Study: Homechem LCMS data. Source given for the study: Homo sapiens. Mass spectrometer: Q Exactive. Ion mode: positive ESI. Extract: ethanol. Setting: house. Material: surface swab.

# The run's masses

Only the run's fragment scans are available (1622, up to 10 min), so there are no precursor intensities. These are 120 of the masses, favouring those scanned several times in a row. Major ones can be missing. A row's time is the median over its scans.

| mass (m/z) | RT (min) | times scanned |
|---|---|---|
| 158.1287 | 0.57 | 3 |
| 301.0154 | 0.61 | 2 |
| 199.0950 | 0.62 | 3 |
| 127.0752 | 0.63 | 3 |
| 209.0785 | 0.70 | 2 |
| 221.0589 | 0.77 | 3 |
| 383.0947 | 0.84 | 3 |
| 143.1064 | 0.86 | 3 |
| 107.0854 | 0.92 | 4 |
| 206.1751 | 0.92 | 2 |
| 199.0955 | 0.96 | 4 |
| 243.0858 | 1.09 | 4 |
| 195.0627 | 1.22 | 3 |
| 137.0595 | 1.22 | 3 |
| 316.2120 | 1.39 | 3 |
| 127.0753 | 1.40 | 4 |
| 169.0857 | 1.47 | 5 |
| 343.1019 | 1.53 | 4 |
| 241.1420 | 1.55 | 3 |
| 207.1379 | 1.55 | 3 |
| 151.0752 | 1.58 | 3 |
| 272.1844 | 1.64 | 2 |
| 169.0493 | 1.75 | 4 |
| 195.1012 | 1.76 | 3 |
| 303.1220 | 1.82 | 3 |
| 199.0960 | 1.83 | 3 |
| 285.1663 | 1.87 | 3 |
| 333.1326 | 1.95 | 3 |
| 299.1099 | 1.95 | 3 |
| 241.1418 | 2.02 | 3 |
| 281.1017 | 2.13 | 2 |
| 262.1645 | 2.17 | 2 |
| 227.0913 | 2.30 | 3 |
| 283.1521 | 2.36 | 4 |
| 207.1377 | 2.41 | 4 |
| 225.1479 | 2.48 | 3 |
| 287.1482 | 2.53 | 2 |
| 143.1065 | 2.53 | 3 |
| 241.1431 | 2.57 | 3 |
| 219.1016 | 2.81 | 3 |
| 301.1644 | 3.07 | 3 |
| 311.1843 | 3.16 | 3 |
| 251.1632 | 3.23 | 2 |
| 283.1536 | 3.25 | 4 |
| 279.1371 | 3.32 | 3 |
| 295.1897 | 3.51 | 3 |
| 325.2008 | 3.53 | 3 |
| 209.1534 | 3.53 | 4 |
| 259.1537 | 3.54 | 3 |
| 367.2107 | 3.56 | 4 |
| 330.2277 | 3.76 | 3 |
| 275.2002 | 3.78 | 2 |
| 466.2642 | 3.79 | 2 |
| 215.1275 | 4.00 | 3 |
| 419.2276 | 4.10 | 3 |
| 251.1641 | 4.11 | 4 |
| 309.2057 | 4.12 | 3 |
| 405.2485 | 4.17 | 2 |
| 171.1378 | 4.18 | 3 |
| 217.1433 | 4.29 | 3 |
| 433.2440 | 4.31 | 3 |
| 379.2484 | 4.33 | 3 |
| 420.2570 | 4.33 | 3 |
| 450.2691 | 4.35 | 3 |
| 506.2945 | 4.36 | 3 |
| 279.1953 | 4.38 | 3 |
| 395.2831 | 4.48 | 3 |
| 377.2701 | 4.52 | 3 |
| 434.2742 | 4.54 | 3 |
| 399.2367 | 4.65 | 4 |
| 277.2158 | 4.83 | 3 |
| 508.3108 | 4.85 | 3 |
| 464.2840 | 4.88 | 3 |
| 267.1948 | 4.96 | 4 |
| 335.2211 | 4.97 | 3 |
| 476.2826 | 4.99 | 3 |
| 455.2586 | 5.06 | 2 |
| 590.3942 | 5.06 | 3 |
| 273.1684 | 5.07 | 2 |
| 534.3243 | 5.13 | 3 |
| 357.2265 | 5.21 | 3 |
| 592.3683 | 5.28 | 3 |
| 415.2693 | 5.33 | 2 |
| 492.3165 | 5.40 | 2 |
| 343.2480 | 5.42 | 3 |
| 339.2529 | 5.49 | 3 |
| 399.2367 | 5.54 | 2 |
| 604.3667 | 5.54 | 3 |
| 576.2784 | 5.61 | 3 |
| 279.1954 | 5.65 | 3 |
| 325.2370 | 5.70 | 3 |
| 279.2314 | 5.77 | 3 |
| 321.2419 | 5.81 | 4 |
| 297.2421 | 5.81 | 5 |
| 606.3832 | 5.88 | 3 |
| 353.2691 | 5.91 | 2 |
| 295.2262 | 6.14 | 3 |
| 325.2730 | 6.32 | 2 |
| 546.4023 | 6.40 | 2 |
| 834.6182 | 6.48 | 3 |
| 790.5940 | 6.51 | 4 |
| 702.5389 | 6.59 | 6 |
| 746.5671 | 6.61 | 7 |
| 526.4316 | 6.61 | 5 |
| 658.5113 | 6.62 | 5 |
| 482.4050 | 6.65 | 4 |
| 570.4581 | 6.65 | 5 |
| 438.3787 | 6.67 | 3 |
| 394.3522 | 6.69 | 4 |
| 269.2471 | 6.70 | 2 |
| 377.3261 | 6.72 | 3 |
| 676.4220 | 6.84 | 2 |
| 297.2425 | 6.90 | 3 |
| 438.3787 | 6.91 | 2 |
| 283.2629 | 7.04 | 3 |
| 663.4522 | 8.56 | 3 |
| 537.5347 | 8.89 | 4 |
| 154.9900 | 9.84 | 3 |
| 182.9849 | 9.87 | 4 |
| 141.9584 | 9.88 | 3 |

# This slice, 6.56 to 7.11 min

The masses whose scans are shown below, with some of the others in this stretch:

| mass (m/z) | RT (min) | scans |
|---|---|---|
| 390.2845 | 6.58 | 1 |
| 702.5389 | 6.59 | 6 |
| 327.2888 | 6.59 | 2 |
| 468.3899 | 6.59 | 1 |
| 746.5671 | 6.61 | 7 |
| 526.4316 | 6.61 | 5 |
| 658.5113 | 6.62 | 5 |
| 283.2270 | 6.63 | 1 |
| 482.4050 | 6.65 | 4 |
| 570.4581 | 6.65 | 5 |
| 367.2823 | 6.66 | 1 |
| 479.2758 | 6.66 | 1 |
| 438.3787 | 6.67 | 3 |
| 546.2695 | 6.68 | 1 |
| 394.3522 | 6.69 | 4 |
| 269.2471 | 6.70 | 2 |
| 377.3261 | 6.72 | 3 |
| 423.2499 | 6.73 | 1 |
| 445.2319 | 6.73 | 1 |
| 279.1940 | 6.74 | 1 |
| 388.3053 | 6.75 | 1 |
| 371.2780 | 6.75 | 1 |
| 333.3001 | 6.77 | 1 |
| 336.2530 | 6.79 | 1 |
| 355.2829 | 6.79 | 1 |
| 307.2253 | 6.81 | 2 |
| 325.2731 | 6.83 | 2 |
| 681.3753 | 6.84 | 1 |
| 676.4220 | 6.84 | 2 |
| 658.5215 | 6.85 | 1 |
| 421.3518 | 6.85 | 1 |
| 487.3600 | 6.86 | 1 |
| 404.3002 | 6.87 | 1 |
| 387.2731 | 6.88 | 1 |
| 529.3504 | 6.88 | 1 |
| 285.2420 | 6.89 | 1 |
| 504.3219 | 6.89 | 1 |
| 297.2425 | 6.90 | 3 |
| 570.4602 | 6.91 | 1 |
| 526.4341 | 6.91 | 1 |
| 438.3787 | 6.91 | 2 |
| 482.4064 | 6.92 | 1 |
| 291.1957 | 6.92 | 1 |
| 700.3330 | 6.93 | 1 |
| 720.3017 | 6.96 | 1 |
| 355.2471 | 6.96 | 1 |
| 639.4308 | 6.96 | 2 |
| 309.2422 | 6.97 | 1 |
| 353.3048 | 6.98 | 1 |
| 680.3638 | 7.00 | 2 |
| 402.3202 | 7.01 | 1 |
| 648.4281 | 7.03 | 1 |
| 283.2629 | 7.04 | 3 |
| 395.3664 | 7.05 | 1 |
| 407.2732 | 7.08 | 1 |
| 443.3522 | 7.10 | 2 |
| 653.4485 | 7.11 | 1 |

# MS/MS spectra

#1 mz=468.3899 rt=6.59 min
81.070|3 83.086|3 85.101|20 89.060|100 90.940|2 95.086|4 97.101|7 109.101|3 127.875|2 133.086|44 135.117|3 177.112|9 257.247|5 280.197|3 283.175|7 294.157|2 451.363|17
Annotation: Likely formula C24H50O7 ([M+NH4]+, ion C24H54NO7+). Likely class: Organooxygen compounds.
Annotated peaks:
- m/z 451.363 C24H51O7+ (NH3 lost)
- m/z 283.175 C12H27O7+
- m/z 257.247 C16H33O2+
- m/z 97.101 C7H13+
- m/z 85.101 C6H13+
Chance of each structure for C24H50O7 [M+NH4]+:
- 0.38 Hexaethylene glycol monododecyl ether, CCCCCCCCCCCCOCCOCCOCCOCCOCCOCCO
- 0.05 CCCCCCCCCCC(C)OCCOCCOCCOCCOCCOCCO (in silico)
- 0.57 something else

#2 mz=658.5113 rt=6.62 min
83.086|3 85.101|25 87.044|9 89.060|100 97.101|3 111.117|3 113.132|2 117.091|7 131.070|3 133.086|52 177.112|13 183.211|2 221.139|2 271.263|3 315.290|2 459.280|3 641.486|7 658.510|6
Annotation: [M+NH4]+ of C33H68O11; a weak lead is C13-Alcohol-10-ethoxylate, CCCCCCCCCCCCCOCCOCCOCCOCCOCCOCCOCCOCCOCCOCCO or something close to it. Likely class: Organooxygen compounds.
Annotated peaks:
- m/z 658.510 C33H72NO11+ precursor
- m/z 177.112 C8H17O4+
- m/z 133.086 C6H13O3+
- m/z 117.091 C6H13O2+
- m/z 89.060 C4H9O2+
- m/z 87.044 C4H7O2+
- m/z 85.101 C6H13+
Chance of each structure for C33H68O11 [M+NH4]+:
- 0.41 C13-Alcohol-10-ethoxylate, CCCCCCCCCCCCCOCCOCCOCCOCCOCCOCCOCCOCCOCCOCCO
- 0.05 CC(C)CCCCCCCCCCOCCOCCOCCOCCOCCOCCOCCOCCOCCOCCO
- 0.54 something else

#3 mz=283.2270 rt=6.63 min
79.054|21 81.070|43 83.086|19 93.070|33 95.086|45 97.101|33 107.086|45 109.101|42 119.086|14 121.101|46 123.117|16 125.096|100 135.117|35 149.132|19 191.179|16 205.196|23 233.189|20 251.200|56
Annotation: Tentatively the lipid FA 16:2;O methyl ester (C17H30O3, [M+H]+).
Annotated peaks:
- m/z 251.200 C16H27O2+ (CH4O lost)
- m/z 233.189 C16H25O+
- m/z 191.179 C14H23+ (C3H8O3 lost)
- m/z 149.132 C11H17+
- m/z 135.117 C10H15+
- m/z 123.117 C9H15+
- m/z 119.086 C9H11+
- m/z 109.101 C8H13+
- m/z 107.086 C8H11+
- m/z 97.101 C7H13+
- m/z 95.086 C7H11+
- m/z 93.070 C7H9+
- m/z 83.086 C6H11+
- m/z 81.070 C6H9+
- m/z 79.054 C6H7+

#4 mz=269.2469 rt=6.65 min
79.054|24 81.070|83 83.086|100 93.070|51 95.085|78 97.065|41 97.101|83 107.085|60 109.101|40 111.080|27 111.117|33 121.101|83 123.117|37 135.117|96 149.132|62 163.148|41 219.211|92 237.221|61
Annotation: Ion formula C17H33O2+; adduct and structure open. Likely class: Fatty Acyls.
Annotated peaks:
- m/z 237.221 C16H29O+ (CH4O lost)
- m/z 219.211 C16H27+
- m/z 135.117 C10H15+
- m/z 123.117 C9H15+
- m/z 111.117 C8H15+
- m/z 111.080 C7H11O+
- m/z 109.101 C8H13+
- m/z 107.085 C8H11+
- m/z 97.101 C7H13+
- m/z 97.065 C6H9O+
- m/z 95.085 C7H11+
- m/z 93.070 C7H9+
- m/z 83.086 C6H11+
- m/z 81.070 C6H9+
- m/z 79.054 C6H7+
Chance of each structure for C17H34O3 [M+H-H2O]+:
- 0.07 methyl 7-hydroxyhexadecanoate, CCCCCCCCCC(O)CCCCCC(=O)OC
- 0.07 methyl 10-hydroxyhexadecanoate, CCCCCCC(O)CCCCCCCCC(=O)OC
- 0.06 methyl 8-hydroxyhexadecanoate, CCCCCCCCC(O)CCCCCCC(=O)OC
- 0.05 methyl 6-hydroxyhexadecanoate, CCCCCCCCCCC(O)CCCCC(=O)OC
- 0.03 methyl 9-hydroxyhexadecanoate, CCCCCCCC(O)CCCCCCCC(=O)OC
- 0.72 something else

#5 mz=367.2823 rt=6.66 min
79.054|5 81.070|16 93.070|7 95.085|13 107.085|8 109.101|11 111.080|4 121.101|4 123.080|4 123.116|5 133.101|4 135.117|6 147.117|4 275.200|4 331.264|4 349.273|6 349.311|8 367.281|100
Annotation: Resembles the [M+H]+ spectrum of FA 20:2 (m/z 309.2788); the precursor differs by +C2H2O2. Formula C22H38O4, [M+H]+. Treat the relationship as a lead only.
Annotated peaks:
- m/z 367.281 C22H39O4+ precursor
- m/z 349.273 C22H37O3+ (H2O lost)
- m/z 331.264 C22H35O2+ (2 H2O lost)
- m/z 147.117 C11H15+
- m/z 135.117 C10H15+
- m/z 133.101 C10H13+
- m/z 123.116 C9H15+
- m/z 111.080 C7H11O+
- m/z 109.101 C8H13+
- m/z 107.085 C8H11+
- m/z 95.085 C7H11+
- m/z 93.070 C7H9+
- m/z 81.070 C6H9+
- m/z 79.054 C6H7+

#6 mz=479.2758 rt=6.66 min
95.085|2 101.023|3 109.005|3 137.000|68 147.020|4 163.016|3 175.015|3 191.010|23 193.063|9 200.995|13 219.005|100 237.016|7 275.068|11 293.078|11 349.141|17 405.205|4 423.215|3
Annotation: Formula candidates: C23H44O8P+, score 0.81; C28H40NaO5+, score 0.11. If right, neutral C23H43O8P, [M+H]+. Under C23H44O8P+: fragment formulas: 405.205 C19H34O7P+, 349.141 C15H26O7P+, 293.078 C11H18O7P+, 237.016 C7H10O7P+, 219.005 C7H8O6P+, 200.995 C7H6O5P+, 193.063 C7H14O4P+, 191.010 C6H8O5P+, 147.020 C5H8O3P+, 137.000 C3H6O4P+. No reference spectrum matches.

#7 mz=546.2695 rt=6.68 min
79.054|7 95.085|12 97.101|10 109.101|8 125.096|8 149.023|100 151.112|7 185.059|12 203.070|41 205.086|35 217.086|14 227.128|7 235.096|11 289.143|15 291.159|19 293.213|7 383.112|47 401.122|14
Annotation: Likely formula C29H36O9 ([M+NH4]+, ion C29H40NO9+).
Annotated peaks:
- m/z 401.122 C21H21O8+
- m/z 291.159 C17H23O4+
- m/z 289.143 C17H21O4+
- m/z 235.096 C13H15O4+
- m/z 227.128 C12H19O4+
- m/z 217.086 C13H13O3+
- m/z 205.086 C12H13O3+
- m/z 203.070 C12H11O3+
- m/z 185.059 C12H9O2+
- m/z 151.112 C10H15O+
- m/z 149.023 C8H5O3+
- m/z 109.101 C8H13+
- m/z 97.101 C7H13+
- m/z 95.085 C7H11+
- m/z 79.054 C6H7+

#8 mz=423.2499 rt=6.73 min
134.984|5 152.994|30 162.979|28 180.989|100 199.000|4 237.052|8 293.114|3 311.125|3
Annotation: Tentatively dibutyl 2-dibutoxyphosphorylbutanedioate, CCCCOC(=O)CC(C(=O)OCCCC)P(=O)(OCCCC)OCCCC (C20H39O7P, [M+H]+). Likely class: Organic phosphonic acids and derivatives.
Annotated peaks:
- m/z 237.052 C8H14O6P+
- m/z 180.989 C4H6O6P+
- m/z 162.979 C4H4O5P+
- m/z 152.994 C3H6O5P+
- m/z 134.984 C3H4O4P+
Chance of each structure for C20H39O7P [M+H]+:
- 0.64 dibutyl 2-dibutoxyphosphorylbutanedioate, CCCCOC(=O)CC(C(=O)OCCCC)P(=O)(OCCCC)OCCCC
- 0.36 something else

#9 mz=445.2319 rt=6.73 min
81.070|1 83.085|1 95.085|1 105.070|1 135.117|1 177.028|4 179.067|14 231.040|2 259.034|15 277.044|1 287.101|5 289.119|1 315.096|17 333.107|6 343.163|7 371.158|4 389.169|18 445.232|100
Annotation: Appears at about the same time as scan 8, and together they fit one molecule, C20H39O7P, as [M+H]+ there and [M+Na]+ here. Tentatively dibutyl 2-dibutoxyphosphorylbutanedioate, CCCCOC(=O)CC(C(=O)OCCCC)P(=O)(OCCCC)OCCCC (C20H39O7P, [M+Na]+). Likely class: Organic phosphonic acids and derivatives.
Annotated peaks:
- m/z 445.232 C20H39NaO7P+ precursor
- m/z 389.169 C16H31NaO7P+ (C4H8 lost)
- m/z 371.158 C16H29NaO6P+ (C4H10O lost)
- m/z 343.163 C15H29NaO5P+
- m/z 333.107 C12H23NaO7P+
- m/z 315.096 C12H21NaO6P+
- m/z 289.119 C13H22O5P+
- m/z 287.101 C11H21NaO5P+
- m/z 277.044 C8H15NaO7P+
- m/z 259.034 C8H13NaO6P+
- m/z 231.040 C7H13NaO5P+
- m/z 179.067 C8H12NaO3+
- m/z 177.028 C4H11NaO4P+
- m/z 135.117 C10H15+
- m/z 105.070 C8H9+
- m/z 95.085 C7H11+
- m/z 83.085 C6H11+
- m/z 81.070 C6H9+
Chance of each structure for C20H39O7P [M+Na]+:
- 0.54 dibutyl 2-dibutoxyphosphorylbutanedioate, CCCCOC(=O)CC(C(=O)OCCCC)P(=O)(OCCCC)OCCCC
- 0.06 CC(C)COC(=O)CC(C(=O)OCC(C)C)P(=O)(OCC(C)C)OCC(C)C (in silico)
- 0.40 something else

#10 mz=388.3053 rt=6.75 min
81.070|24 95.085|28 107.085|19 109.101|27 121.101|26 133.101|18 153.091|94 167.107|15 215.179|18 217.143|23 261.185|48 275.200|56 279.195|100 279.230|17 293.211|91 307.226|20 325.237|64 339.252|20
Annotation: Likely formula C21H38O5 ([M+NH4]+, ion C21H42NO5+).
Annotated peaks:
- m/z 339.252 C20H35O4+
- m/z 325.237 C19H33O4+
- m/z 307.226 C19H31O3+
- m/z 293.211 C18H29O3+
- m/z 279.230 C18H31O2+
- m/z 275.200 C18H27O2+
- m/z 217.143 C11H21O4+
- m/z 167.107 C10H15O2+
- m/z 153.091 C9H13O2+
- m/z 133.101 C10H13+
- m/z 109.101 C8H13+
- m/z 107.085 C8H11+
- m/z 95.085 C7H11+
- m/z 81.070 C6H9+
Chance of each structure for C21H38O5 [M+NH4]+:
- 0.45 diethyl 9-oxoheptadecanedioate, CCOC(=O)CCCCCCCC(=O)CCCCCCCC(=O)OCC
- 0.03 diethyl 3-methyl-5-oxohexadecanedioate, CCOC(=O)CCCCCCCCCCC(=O)CC(C)CC(=O)OCC
- 0.52 something else

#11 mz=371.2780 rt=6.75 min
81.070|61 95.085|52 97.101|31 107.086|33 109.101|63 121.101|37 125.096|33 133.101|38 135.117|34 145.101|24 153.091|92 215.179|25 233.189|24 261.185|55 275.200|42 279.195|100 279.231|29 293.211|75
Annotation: Appears at about the same time as scan 10, and the two masses fit one molecule, C21H38O5, as [M+NH4]+ there and [M+H]+ here. So this ion is probably C21H39O5+.
Annotated peaks:
- m/z 293.211 C18H29O3+
- m/z 279.231 C18H31O2+ (C3H8O3 lost)
- m/z 275.200 C18H27O2+
- m/z 153.091 C9H13O2+
- m/z 145.101 C11H13+
- m/z 135.117 C10H15+
- m/z 133.101 C10H13+
- m/z 109.101 C8H13+
- m/z 107.086 C8H11+
- m/z 97.101 C7H13+
- m/z 95.085 C7H11+
- m/z 81.070 C6H9+

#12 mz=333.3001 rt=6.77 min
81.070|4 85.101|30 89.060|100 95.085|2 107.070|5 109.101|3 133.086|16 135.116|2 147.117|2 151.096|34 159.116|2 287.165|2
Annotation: [M+H]+ of C19H40O4; a weak lead is 2-[2-(2-tridecoxyethoxy)ethoxy]ethanol, CCCCCCCCCCCCCOCCOCCOCCO or something close to it. Likely class: Organooxygen compounds.
Annotated peaks:
- m/z 151.096 C6H15O4+
- m/z 107.070 C4H11O3+
- m/z 85.101 C6H13+

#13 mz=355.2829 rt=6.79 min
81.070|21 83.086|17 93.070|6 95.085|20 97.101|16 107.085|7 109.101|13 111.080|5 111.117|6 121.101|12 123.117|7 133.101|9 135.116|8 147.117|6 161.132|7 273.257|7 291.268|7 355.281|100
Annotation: Elutes with scan 12, and together they fit one molecule, C19H40O4, as [M+H]+ there and [M+Na]+ here. From this scan alone: Tentative: MG 18:2 (C21H38O4, [M+H]+). The chain is known only by its carbons and double bonds. Compound class: monoacylglycerol.
Annotated peaks:
- m/z 355.281 C21H39O4+ precursor
- m/z 161.132 C12H17+
- m/z 147.117 C11H15+
- m/z 135.116 C10H15+
- m/z 133.101 C10H13+
- m/z 123.117 C9H15+
- m/z 111.117 C8H15+
- m/z 111.080 C7H11O+
- m/z 109.101 C8H13+
- m/z 107.085 C8H11+
- m/z 97.101 C7H13+
- m/z 95.085 C7H11+
- m/z 93.070 C7H9+
- m/z 83.086 C6H11+
- m/z 81.070 C6H9+

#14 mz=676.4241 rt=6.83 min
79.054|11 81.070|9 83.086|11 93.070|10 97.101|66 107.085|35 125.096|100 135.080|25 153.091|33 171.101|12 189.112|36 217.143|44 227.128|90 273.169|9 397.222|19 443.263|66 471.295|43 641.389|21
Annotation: Likely formula C34H58O12 ([M+NH4]+, ion C34H62NO12+).
Annotated peaks:
- m/z 641.389 C34H57O11+ (H2O + NH3 lost)
- m/z 471.295 C25H43O8+
- m/z 443.263 C23H39O8+
- m/z 397.222 C21H33O7+
- m/z 273.169 C14H25O5+
- m/z 227.128 C12H19O4+
- m/z 217.143 C11H21O4+
- m/z 189.112 C9H17O4+
- m/z 171.101 C9H15O3+
- m/z 153.091 C9H13O2+
- m/z 107.085 C8H11+
- m/z 97.101 C7H13+
- m/z 93.070 C7H9+
- m/z 83.086 C6H11+
- m/z 81.070 C6H9+
- m/z 79.054 C6H7+

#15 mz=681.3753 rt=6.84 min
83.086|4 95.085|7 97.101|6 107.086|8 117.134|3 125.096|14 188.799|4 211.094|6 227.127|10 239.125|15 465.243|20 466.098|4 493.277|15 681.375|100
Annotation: Comes out with scan 14, and the two masses fit one molecule, C34H58O12, as [M+NH4]+ there and [M+Na]+ here. Without that clue: Small ions: 107.086 C8H11+, 97.101 C7H13+, 95.085 C7H11+, 83.086 C6H11+. No formula scored well. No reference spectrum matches.

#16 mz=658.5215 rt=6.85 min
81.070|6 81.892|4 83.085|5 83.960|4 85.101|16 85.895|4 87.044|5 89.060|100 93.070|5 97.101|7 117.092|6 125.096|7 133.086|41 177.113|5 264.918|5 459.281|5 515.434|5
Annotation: Small ions: 133.086 C6H13O3+, 117.092 C6H13O2+, 97.101 C7H13+, 93.070 C7H9+, 89.060 C4H9O2+, 85.101 C6H13+, 83.085 C6H11+, 81.070 C6H9+. Commonly read as 133.086 (polyethylene glycol unit), 89.060 (polyethylene glycol unit), though other structures fit. No formula scored well. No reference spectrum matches.

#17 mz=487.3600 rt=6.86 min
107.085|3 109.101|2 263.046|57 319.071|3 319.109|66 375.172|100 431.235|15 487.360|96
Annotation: Ion formula C25H52NaO7+; adduct and structure open. This ion alone may not settle the call. Some main peaks are unassigned, so the spectrum may be mixed.

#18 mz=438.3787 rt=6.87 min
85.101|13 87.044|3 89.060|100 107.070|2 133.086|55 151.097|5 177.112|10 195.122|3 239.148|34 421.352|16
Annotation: Likely formula C23H48O6 ([M+NH4]+, ion C23H52NO6+). Likely class: Organooxygen compounds.
Annotated peaks:
- m/z 421.352 C23H49O6+ (NH3 lost)
- m/z 239.148 C10H23O6+
- m/z 151.097 C6H15O4+
- m/z 85.101 C6H13+

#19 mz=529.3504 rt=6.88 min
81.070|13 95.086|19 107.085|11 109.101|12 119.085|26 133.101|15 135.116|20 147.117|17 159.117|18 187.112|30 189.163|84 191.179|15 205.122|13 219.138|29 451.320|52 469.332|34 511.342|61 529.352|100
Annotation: Ion formula probably C30H50NaO6+. A better scan would help confirm this.
Annotated peaks:
- m/z 529.352 C30H50NaO6+ precursor
- m/z 469.332 C30H45O4+
- m/z 451.320 C30H43O3+
- m/z 219.138 C14H19O2+
- m/z 205.122 C13H17O2+
- m/z 191.179 C14H23+
- m/z 189.163 C14H21+
- m/z 187.112 C13H15O+
- m/z 159.117 C12H15+
- m/z 147.117 C11H15+
- m/z 135.116 C10H15+
- m/z 133.101 C10H13+
- m/z 119.085 C9H11+
- m/z 109.101 C8H13+
- m/z 107.085 C8H11+
- m/z 95.086 C7H11+
- m/z 81.070 C6H9+

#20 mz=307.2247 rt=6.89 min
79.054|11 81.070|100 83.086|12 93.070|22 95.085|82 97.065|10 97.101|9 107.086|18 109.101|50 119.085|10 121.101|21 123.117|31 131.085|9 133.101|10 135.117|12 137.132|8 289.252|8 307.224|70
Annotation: Tentative: Oxandrolone (C19H30O3, [M+H]+), OC1(C)CCC2C3CCC4CC(=O)OCC4(C)C3CCC21C, or a close isomer. (Lipids and lipid-like molecules / Steroids and steroid derivatives).
Annotated peaks:
- m/z 307.224 C19H31O3+ precursor
- m/z 135.117 C10H15+
- m/z 133.101 C10H13+
- m/z 131.085 C10H11+
- m/z 123.117 C9H15+
- m/z 119.085 C9H11+
- m/z 109.101 C8H13+
- m/z 107.086 C8H11+
- m/z 97.065 C6H9O+
- m/z 95.085 C7H11+
- m/z 93.070 C7H9+
- m/z 81.070 C6H9+
- m/z 79.054 C6H7+

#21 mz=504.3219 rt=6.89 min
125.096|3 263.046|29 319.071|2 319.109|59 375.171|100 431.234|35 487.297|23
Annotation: Tentatively CC(C)(C)c1cc2c(c(C(C)(C)C)c1)OP(=O)(O)Oc1c(cc(C(C)(C)C)cc1C(C)(C)C)C2 (C29H43O4P, [M+NH4]+).
Annotated peaks:
- m/z 487.297 C29H44O4P+ (NH3 lost)
- m/z 431.234 C25H36O4P+ (C4H11N lost)
- m/z 375.171 C21H28O4P+
- m/z 319.109 C17H20O4P+
- m/z 263.046 C13H12O4P+
Chance of each structure for C29H43O4P [M+NH4]+:
- 0.63 CC(C)(C)c1cc2c(c(C(C)(C)C)c1)OP(=O)(O)Oc1c(cc(C(C)(C)C)cc1C(C)(C)C)C2
- 0.37 something else

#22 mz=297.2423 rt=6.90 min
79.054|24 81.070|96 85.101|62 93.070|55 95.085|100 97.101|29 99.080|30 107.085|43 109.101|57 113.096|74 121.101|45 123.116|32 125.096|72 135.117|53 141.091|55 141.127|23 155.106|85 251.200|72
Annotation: Ion formula C18H33O3+; adduct and structure open.
Annotated peaks:
- m/z 251.200 C16H27O2+ (C2H6O lost)
- m/z 155.106 C9H15O2+
- m/z 141.127 C9H17O+
- m/z 141.091 C8H13O2+
- m/z 135.117 C10H15+
- m/z 123.116 C9H15+
- m/z 113.096 C7H13O+
- m/z 109.101 C8H13+
- m/z 107.085 C8H11+
- m/z 99.080 C6H11O+
- m/z 97.101 C7H13+
- m/z 95.085 C7H11+
- m/z 93.070 C7H9+
- m/z 85.101 C6H13+
- m/z 81.070 C6H9+
- m/z 79.054 C6H7+

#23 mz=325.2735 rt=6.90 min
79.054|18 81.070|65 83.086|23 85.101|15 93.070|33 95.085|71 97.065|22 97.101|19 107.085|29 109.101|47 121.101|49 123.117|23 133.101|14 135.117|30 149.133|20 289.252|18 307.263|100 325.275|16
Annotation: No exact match. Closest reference: FA 20:2 ([M+H]+ 309.2788), shifted by +15.9949 (+O). So [M+H]+ of C20H36O3. Most simply an extra oxygen (hydroxylated or oxidized form), position undetermined. The link is tentative.
Annotated peaks:
- m/z 325.275 C20H37O3+ precursor
- m/z 307.263 C20H35O2+ (H2O lost)
- m/z 289.252 C20H33O+ (2 H2O lost)
- m/z 149.133 C11H17+
- m/z 135.117 C10H15+
- m/z 133.101 C10H13+
- m/z 123.117 C9H15+
- m/z 109.101 C8H13+
- m/z 107.085 C8H11+
- m/z 97.101 C7H13+
- m/z 97.065 C6H9O+
- m/z 95.085 C7H11+
- m/z 93.070 C7H9+
- m/z 85.101 C6H13+
- m/z 83.086 C6H11+
- m/z 81.070 C6H9+
- m/z 79.054 C6H7+

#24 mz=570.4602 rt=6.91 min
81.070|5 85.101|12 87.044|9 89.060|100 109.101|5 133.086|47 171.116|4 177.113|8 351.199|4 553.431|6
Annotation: Likely formula C29H60O9 ([M+NH4]+, ion C29H64NO9+). Likely class: Organooxygen compounds.
Annotated peaks:
- m/z 553.431 C29H61O9+ (NH3 lost)
- m/z 177.113 C8H17O4+
- m/z 171.116 C13H15+
- m/z 133.086 C6H13O3+
- m/z 109.101 C8H13+
- m/z 89.060 C4H9O2+
- m/z 87.044 C4H7O2+
- m/z 85.101 C6H13+
- m/z 81.070 C6H9+
Chance of each structure for C29H60O9 [M+NH4]+:
- 0.26 CCCCCCCCCCCC(C)OCCOCCOCCOCCOCCOCCOCCOCCO
- 0.14 CCCCCCCCCCCCCOCCOCCOCCOCCOCCOCCOCCOCCO
- 0.04 CCCCCCCCCCC(CC)OCCOCCOCCOCCOCCOCCOCCOCCO (in silico)
- 0.03 CCCCCCC(CCCCCC)OCCOCCOCCOCCOCCOCCOCCOCCO (in silico)
- 0.53 something else

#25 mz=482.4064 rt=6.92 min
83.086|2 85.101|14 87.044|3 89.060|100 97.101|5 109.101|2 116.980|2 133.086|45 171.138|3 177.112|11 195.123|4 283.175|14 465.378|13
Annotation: Likely formula C25H52O7 ([M+NH4]+, ion C25H56NO7+). Likely class: Organooxygen compounds.
Annotated peaks:
- m/z 465.378 C25H53O7+ (NH3 lost)
- m/z 283.175 C12H27O7+
- m/z 97.101 C7H13+
- m/z 85.101 C6H13+

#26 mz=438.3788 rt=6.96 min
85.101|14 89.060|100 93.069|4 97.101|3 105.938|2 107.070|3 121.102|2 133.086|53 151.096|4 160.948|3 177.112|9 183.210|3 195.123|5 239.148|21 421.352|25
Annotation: Likely formula C23H48O6 ([M+NH4]+, ion C23H52NO6+). Likely class: Organooxygen compounds.
Annotated peaks:
- m/z 421.352 C23H49O6+ (NH3 lost)
- m/z 239.148 C10H23O6+
- m/z 195.123 C8H19O5+
- m/z 151.096 C6H15O4+
- m/z 85.101 C6H13+

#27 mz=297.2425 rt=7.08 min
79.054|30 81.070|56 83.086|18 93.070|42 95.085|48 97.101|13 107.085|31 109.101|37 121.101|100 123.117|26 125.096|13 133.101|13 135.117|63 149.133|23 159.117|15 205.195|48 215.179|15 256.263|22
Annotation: Ion formula C18H33O3+; adduct and structure open.
Annotated peaks:
- m/z 215.179 C16H23+
- m/z 205.195 C15H25+ (C3H8O3 lost)
- m/z 159.117 C12H15+
- m/z 149.133 C11H17+
- m/z 135.117 C10H15+
- m/z 133.101 C10H13+
- m/z 123.117 C9H15+
- m/z 109.101 C8H13+
- m/z 107.085 C8H11+
- m/z 97.101 C7H13+
- m/z 95.085 C7H11+
- m/z 93.070 C7H9+
- m/z 83.086 C6H11+
- m/z 81.070 C6H9+
- m/z 79.054 C6H7+

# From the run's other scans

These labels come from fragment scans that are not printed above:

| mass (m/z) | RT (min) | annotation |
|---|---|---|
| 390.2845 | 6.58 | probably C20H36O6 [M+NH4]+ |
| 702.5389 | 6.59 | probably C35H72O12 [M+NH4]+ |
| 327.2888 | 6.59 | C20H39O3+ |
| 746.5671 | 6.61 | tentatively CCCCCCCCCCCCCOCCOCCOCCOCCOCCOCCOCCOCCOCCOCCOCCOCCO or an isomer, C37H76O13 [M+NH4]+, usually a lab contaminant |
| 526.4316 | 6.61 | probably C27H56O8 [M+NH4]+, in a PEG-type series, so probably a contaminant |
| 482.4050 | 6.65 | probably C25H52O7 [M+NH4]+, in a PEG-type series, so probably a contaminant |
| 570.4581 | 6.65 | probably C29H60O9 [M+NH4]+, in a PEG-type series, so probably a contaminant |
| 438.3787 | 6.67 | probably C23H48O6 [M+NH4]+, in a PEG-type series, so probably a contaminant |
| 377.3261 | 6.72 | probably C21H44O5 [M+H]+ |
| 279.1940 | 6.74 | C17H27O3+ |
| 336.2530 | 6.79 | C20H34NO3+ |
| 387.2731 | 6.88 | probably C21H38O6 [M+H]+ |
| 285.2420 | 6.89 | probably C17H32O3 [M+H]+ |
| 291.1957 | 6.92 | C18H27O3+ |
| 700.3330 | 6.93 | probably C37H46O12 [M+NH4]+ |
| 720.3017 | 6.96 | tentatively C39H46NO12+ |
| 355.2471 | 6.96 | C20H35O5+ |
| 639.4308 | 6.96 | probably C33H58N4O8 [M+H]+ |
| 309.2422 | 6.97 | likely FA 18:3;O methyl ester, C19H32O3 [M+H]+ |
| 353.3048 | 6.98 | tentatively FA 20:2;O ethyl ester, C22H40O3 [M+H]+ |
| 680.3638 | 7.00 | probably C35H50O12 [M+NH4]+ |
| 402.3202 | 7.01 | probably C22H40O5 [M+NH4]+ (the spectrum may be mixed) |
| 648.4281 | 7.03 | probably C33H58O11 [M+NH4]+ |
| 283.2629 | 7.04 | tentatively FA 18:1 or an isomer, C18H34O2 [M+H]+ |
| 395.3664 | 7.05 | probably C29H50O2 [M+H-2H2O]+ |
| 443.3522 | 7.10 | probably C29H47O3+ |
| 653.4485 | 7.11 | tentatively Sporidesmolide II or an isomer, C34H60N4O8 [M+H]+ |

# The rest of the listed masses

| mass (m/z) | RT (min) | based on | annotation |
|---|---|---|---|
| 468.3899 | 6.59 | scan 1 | probably C24H50O7 [M+NH4]+ |
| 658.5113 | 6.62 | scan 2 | tentatively C13-Alcohol-10-ethoxylate or an isomer, C33H68O11 [M+NH4]+, usually a lab contaminant |
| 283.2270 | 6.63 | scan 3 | tentatively FA 16:2;O methyl ester, C17H30O3 [M+H]+ |
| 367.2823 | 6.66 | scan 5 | probably C22H38O4 [M+H]+ |
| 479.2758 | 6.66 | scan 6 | unlabelled |
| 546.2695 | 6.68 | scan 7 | probably C29H36O9 [M+NH4]+ |
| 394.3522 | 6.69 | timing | probably [M+NH4]+ of the molecule that gives 377.3261 (C21H44O5) |
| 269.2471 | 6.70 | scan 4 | C17H33O2+ |
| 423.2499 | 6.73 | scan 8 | tentatively dibutyl 2-dibutoxyphosphorylbutanedioate, C20H39O7P [M+H]+, usually a lab contaminant |
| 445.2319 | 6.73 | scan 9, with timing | probably [M+Na]+ of the molecule that gives 423.2499 (tentatively dibutyl 2-dibutoxyphosphorylbutanedioate), usually a lab contaminant |
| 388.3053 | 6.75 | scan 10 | probably C21H38O5 [M+NH4]+ |
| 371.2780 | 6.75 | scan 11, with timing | probably [M+H]+ of the molecule that gives 388.3053 (C21H38O5) |
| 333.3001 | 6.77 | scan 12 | tentatively 2-[2-(2-tridecoxyethoxy)ethoxy]ethanol or an isomer, C19H40O4 [M+H]+, usually a lab contaminant |
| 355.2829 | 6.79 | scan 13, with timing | tentatively MG 18:2 or an isomer, C21H38O4 [M+H]+, though it may just be [M+Na]+ of the molecule that gives 333.3001 (tentatively 2-[2-(2-tridecoxyethoxy)ethoxy]ethanol or an isomer), usually a lab contaminant |
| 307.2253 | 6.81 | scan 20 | tentatively Oxandrolone or an isomer, C19H30O3 [M+H]+ |
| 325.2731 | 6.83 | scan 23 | probably C20H36O3 [M+H]+ |
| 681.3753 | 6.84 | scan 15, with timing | probably [M+Na]+ of the molecule that gives 676.4220 (C34H58O12) |
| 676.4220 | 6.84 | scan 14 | probably C34H58O12 [M+NH4]+ |
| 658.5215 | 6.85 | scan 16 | unlabelled |
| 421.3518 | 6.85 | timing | probably [M+H]+ of the molecule that gives 438.3787 (C23H48O6), in a PEG-type series, so probably a contaminant |
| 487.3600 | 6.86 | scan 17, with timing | probably [M+Na]+ of the molecule that gives 482.4064 (C25H52O7), in a PEG-type series, so probably a contaminant |
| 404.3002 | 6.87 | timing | probably [M+NH4]+ of the molecule that gives 387.2731 (C21H38O6) |
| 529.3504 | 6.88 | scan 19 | tentatively C30H50NaO6+ |
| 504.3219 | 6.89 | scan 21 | tentatively CC(C)(C)c1cc2c(c(C(C)(C)C)c1)OP(=O)(O)Oc1c(cc(C(C)(C)C)cc1C(C)(C)C)C2, C29H43O4P [M+NH4]+, usually a lab contaminant |
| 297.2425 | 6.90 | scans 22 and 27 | C18H33O3+ |
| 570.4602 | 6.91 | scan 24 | probably C29H60O9 [M+NH4]+, in a PEG-type series, so probably a contaminant |
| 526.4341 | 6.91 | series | probably an ethoxylated polymer, one of a series 44.026 Da apart in neutral mass |
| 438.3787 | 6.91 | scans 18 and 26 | probably C23H48O6 [M+NH4]+, in a PEG-type series, so probably a contaminant |
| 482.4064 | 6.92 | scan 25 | probably C25H52O7 [M+NH4]+, in a PEG-type series, so probably a contaminant |
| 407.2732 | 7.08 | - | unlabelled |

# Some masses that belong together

- At 6.72 min, 2 masses probably come from one molecule, C21H44O5: 377.3261 [M+H]+ and 394.3522 [M+NH4]+.
- At 6.73 min, 2 masses probably come from one molecule, tentatively dibutyl 2-dibutoxyphosphorylbutanedioate (C20H39O7P), usually a lab contaminant: 423.2499 [M+H]+ and 445.2319 [M+Na]+.
- At 6.75 min, 2 masses probably come from one molecule, C21H38O5: 388.3053 [M+NH4]+ and 371.2780 [M+H]+.
- At 6.84 min, 2 masses probably come from one molecule, C34H58O12: 676.4220 [M+NH4]+ and 681.3753 [M+Na]+.
- At 6.88 min, 2 masses probably come from one molecule, C21H38O6: 387.2731 [M+H]+ and 404.3002 [M+NH4]+.
- At 6.91 min, 2 masses probably come from one molecule, C23H48O6, in a PEG-type series, so probably a contaminant: 438.3787 [M+NH4]+ and 421.3518 [M+H]+.
- At 6.92 min, 2 masses probably come from one molecule, C25H52O7, in a PEG-type series, so probably a contaminant: 482.4064 [M+NH4]+ and 487.3600 [M+Na]+.